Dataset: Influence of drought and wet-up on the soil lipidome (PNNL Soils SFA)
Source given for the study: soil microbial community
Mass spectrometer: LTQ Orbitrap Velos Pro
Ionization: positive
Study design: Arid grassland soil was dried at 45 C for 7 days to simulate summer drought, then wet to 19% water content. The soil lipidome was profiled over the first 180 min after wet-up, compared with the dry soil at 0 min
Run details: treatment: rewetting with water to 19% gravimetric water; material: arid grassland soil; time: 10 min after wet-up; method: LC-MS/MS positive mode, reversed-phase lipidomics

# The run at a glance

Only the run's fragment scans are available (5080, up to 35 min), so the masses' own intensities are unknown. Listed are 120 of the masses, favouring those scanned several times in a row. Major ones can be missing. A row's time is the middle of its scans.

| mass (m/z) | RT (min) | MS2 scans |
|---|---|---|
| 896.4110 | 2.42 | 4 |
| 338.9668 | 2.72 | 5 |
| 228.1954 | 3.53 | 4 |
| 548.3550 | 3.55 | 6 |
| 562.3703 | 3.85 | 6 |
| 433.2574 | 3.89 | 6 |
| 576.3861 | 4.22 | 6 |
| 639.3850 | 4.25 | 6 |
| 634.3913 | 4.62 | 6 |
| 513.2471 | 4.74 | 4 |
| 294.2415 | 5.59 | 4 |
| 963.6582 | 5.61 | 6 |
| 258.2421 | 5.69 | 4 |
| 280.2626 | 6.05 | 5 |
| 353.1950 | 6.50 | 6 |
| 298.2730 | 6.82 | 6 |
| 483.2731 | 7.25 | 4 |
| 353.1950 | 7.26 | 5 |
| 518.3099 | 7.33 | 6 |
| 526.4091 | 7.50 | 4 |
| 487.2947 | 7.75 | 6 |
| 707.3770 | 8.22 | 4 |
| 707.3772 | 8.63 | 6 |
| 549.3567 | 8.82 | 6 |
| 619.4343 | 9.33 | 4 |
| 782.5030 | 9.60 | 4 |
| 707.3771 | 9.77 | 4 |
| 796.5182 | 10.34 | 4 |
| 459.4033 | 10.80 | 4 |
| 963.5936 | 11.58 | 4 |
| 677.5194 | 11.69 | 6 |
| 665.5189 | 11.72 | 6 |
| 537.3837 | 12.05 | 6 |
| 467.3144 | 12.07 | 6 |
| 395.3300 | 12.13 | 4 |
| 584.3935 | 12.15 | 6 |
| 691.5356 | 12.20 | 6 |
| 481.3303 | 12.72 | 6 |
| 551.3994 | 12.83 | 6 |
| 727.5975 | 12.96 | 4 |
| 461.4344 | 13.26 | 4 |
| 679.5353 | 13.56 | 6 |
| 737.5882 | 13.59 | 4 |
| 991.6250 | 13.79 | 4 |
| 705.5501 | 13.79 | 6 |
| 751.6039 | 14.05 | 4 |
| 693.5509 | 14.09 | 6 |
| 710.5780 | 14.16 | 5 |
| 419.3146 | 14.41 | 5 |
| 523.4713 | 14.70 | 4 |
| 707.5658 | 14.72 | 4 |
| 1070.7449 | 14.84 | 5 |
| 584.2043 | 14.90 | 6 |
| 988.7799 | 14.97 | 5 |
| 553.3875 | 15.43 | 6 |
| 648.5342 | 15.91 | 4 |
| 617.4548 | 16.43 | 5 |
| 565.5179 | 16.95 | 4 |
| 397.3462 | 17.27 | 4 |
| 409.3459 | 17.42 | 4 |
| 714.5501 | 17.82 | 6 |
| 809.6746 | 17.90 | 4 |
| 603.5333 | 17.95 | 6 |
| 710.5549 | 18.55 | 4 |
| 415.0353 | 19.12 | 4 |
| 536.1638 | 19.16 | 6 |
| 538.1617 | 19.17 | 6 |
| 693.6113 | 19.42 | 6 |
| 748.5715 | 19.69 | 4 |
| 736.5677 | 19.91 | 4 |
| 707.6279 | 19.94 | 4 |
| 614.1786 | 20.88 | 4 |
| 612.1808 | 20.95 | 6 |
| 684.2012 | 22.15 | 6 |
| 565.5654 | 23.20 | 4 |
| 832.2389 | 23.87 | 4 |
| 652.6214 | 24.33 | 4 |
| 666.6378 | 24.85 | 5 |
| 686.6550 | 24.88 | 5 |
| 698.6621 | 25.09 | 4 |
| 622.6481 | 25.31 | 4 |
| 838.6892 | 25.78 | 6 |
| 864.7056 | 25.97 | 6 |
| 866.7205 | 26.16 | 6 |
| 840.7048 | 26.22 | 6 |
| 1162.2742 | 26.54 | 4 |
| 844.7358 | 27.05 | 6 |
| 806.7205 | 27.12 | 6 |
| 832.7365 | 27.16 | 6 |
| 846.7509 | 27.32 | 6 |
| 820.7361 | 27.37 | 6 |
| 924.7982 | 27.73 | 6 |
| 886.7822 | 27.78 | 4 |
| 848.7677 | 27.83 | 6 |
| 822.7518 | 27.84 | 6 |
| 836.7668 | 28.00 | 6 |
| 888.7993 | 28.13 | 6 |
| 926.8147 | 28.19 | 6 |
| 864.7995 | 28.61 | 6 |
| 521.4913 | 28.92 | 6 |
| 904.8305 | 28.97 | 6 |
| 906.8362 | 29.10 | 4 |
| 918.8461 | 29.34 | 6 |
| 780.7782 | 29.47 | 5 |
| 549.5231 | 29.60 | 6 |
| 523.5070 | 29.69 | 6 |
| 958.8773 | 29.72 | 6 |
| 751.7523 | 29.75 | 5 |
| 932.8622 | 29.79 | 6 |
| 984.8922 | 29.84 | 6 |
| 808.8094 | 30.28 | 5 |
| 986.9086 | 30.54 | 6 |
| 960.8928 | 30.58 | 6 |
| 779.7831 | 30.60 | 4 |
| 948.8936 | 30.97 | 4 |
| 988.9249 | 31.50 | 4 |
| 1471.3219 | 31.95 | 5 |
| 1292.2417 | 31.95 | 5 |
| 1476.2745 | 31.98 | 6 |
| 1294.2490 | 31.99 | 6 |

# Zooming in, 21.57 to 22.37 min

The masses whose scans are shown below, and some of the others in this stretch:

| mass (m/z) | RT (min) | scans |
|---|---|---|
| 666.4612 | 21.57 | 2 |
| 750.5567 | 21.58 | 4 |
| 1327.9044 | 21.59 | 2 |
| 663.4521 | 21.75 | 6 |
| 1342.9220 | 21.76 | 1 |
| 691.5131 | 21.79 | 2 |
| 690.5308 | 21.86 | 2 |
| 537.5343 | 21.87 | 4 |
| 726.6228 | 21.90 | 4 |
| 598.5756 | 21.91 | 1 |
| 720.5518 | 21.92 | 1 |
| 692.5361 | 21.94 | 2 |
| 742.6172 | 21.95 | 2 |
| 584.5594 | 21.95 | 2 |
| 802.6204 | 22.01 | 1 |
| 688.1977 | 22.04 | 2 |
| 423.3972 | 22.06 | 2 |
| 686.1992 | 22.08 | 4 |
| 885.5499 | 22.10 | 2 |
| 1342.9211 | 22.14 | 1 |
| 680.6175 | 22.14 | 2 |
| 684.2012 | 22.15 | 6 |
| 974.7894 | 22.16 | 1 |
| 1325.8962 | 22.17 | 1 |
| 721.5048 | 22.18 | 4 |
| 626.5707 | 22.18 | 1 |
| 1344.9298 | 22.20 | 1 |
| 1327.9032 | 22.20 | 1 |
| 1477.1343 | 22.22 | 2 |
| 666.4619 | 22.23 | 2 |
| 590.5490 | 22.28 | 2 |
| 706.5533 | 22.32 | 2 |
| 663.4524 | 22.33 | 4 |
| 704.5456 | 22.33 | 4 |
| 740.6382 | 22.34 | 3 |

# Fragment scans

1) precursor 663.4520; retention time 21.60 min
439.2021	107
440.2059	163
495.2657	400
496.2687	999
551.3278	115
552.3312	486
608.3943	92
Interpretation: Ion formula C42H64O4P+; adduct and structure open. Some main peaks are unassigned, so the spectrum may be mixed.

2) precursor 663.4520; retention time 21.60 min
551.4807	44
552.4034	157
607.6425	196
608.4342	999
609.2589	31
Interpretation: Tentatively Tris(2,4-di-tert-butylphenyl)phosphate, CC(C)(C)c1ccc(OP(=O)(Oc2ccc(C(C)(C)C)cc2C(C)(C)C)Oc2ccc(C(C)(C)C)cc2C(C)(C)C)c(C(C)(C)C)c1 (C42H63O4P, [M+H]+). A better scan would help confirm this.
Possible structures for C42H63O4P [M+H]+ (probability):
- Tris(2,4-di-tert-butylphenyl)phosphate, CC(C)(C)c1ccc(OP(=O)(Oc2ccc(C(C)(C)C)cc2C(C)(C)C)Oc2ccc(C(C)(C)C)cc2C(C)(C)C)c(C(C)(C)C)c1 61%
- tris(3,5-ditert-butylphenyl) phosphate, CC(C)(C)c1cc(OP(=O)(Oc2cc(C(C)(C)C)cc(C(C)(C)C)c2)Oc2cc(C(C)(C)C)cc(C(C)(C)C)c2)cc(C(C)(C)C)c1 3%
- other 36%
Assigned peaks:
- 608.4342 C39H61O3P+•

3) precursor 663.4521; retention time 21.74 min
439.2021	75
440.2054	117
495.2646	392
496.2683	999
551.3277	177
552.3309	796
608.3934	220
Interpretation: Ion formula C42H64O4P+; adduct and structure open.

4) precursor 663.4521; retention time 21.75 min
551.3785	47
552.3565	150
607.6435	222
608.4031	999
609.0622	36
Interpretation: Ion formula probably C42H64O4P+. A better scan would help confirm this.

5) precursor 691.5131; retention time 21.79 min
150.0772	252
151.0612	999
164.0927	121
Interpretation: By mass alone: 164.0927 C7H10N5+, 151.0612 C6H7N4O+, 150.0772 C6H8N5+.

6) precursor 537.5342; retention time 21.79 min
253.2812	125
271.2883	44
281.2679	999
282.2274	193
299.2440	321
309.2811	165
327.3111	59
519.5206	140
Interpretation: Ion formula C34H69N2O2+; adduct and structure open. A better scan would help confirm this. Some main peaks are unassigned, so the spectrum may be mixed.

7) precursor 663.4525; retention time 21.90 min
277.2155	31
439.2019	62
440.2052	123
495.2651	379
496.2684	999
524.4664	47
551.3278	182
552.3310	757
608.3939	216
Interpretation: Ion formula C42H64O4P+; adduct and structure open.

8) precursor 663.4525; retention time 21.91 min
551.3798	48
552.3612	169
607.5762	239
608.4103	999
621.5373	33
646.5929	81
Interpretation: Likely Tris(2,4-di-tert-butylphenyl)phosphate, CC(C)(C)c1ccc(OP(=O)(Oc2ccc(C(C)(C)C)cc2C(C)(C)C)Oc2ccc(C(C)(C)C)cc2C(C)(C)C)c(C(C)(C)C)c1 (C42H63O4P, [M+H]+). Likely class: Organic phosphoric acids and derivatives. A better scan would help confirm this.
Possible structures for C42H63O4P [M+H]+ (probability):
- Tris(2,4-di-tert-butylphenyl)phosphate, CC(C)(C)c1ccc(OP(=O)(Oc2ccc(C(C)(C)C)cc2C(C)(C)C)Oc2ccc(C(C)(C)C)cc2C(C)(C)C)c(C(C)(C)C)c1 77%
- other 23%

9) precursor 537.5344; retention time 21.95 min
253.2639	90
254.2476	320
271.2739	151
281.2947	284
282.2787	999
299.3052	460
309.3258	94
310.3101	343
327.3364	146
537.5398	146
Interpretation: Tentatively N-[2-(hexadecanoylamino)ethyl]hexadecanamide, CCCCCCCCCCCCCCCC(=O)NCCNC(=O)CCCCCCCCCCCCCCC or a related isomer (C34H68N2O2, [M+H]+). Likely class: Fatty Acyls.
Assigned peaks:
- 253.2639 C16H33N2+
- 254.2476 C16H32NO+
- 271.2739 C16H35N2O+
- 281.2947 C18H37N2+
- 282.2787 C18H36NO+
- 299.3052 C18H39N2O+
- 309.3258 C20H41N2+
- 310.3101 C20H40NO+
- 327.3364 C20H43N2O+
- 537.5398 C34H69N2O2+ (precursor)

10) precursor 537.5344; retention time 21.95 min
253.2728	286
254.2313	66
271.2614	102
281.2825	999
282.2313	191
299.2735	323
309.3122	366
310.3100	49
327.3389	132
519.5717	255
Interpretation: Ion formula probably C34H69N2O2+.

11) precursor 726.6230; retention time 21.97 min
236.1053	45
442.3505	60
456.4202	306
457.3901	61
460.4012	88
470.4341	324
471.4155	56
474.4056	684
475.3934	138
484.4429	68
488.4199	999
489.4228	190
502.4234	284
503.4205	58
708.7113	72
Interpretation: Ion formula C43H84NO7+; adduct and structure open. A better scan would help confirm this.

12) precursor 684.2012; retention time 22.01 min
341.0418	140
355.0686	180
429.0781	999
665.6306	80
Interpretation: Reads as siloxane background ion. A better scan would help confirm this.

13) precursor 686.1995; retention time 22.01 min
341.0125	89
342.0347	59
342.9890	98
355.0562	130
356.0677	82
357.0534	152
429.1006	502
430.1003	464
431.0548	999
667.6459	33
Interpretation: Reads as siloxane background ion. A better scan would help confirm this.

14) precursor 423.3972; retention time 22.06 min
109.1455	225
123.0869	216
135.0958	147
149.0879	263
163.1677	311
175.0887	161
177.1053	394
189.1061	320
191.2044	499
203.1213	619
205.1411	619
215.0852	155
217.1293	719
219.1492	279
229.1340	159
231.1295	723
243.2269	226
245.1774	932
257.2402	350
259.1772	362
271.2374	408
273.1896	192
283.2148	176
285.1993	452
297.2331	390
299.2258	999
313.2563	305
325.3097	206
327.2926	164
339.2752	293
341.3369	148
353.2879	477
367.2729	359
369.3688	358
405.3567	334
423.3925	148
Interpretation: Ion formula probably C31H51+. A better scan would help confirm this. Some main peaks are unassigned, so the spectrum may be mixed.

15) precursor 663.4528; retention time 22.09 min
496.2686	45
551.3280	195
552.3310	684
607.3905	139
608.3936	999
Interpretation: Likely formula C42H63O4P ([M+H]+, ion C42H64O4P+).

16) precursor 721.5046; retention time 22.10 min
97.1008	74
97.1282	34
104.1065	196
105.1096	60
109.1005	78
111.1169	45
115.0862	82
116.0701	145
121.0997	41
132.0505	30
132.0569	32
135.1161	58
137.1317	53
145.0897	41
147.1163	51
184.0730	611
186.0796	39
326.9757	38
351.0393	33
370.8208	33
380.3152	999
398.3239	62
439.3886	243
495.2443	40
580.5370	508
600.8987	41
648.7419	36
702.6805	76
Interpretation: By mass alone: 147.1163 C11H15+, 137.1317 C10H17+, 135.1161 C10H15+, 116.0701 C5H10NO2+, 115.0862 C5H11N2O+, 109.1005 C8H13+, 104.1065 C5H14NO+, 97.1008 C7H13+.

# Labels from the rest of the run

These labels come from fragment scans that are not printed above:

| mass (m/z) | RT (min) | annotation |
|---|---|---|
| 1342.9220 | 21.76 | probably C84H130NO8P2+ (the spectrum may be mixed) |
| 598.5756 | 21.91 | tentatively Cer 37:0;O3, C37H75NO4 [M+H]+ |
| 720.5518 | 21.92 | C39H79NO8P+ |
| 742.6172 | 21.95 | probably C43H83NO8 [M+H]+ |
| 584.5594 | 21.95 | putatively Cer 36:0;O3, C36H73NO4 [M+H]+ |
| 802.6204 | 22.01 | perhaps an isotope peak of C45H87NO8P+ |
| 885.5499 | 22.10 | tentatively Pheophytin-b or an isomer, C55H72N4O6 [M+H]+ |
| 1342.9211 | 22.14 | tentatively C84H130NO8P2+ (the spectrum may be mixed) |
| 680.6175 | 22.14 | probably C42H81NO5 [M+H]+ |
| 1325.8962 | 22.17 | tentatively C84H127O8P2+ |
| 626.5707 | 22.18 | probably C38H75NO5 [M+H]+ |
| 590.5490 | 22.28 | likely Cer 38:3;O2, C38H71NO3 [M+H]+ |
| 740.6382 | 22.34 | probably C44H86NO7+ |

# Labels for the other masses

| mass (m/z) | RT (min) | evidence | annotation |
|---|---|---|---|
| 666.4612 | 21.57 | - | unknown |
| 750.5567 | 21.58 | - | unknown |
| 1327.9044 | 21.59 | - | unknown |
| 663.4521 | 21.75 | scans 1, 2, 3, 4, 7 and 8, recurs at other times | likely Tris(2,4-di-tert-butylphenyl)phosphate, C42H63O4P [M+H]+, usually a lab contaminant (perhaps background, or a peak's tail) |
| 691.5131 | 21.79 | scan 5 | unknown |
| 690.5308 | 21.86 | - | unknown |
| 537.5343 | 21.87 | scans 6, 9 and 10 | tentatively N-[2-(hexadecanoylamino)ethyl]hexadecanamide or an isomer, C34H68N2O2 [M+H]+, usually a lab contaminant |
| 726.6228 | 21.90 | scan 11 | probably C43H84NO7+ |
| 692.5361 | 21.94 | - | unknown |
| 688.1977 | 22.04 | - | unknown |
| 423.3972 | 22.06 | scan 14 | tentatively C31H51+ (the spectrum may be mixed) |
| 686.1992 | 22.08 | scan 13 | probably a siloxane background ion |
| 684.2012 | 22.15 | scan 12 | probably a siloxane background ion |
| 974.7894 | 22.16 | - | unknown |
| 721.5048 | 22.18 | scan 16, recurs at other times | unknown (perhaps background, or a peak's tail) |
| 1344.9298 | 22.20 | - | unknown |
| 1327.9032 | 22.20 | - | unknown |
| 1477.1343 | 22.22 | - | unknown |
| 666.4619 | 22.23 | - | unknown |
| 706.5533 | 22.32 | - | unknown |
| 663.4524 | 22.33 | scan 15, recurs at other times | probably C42H63O4P [M+H]+ (perhaps background, or a peak's tail) |
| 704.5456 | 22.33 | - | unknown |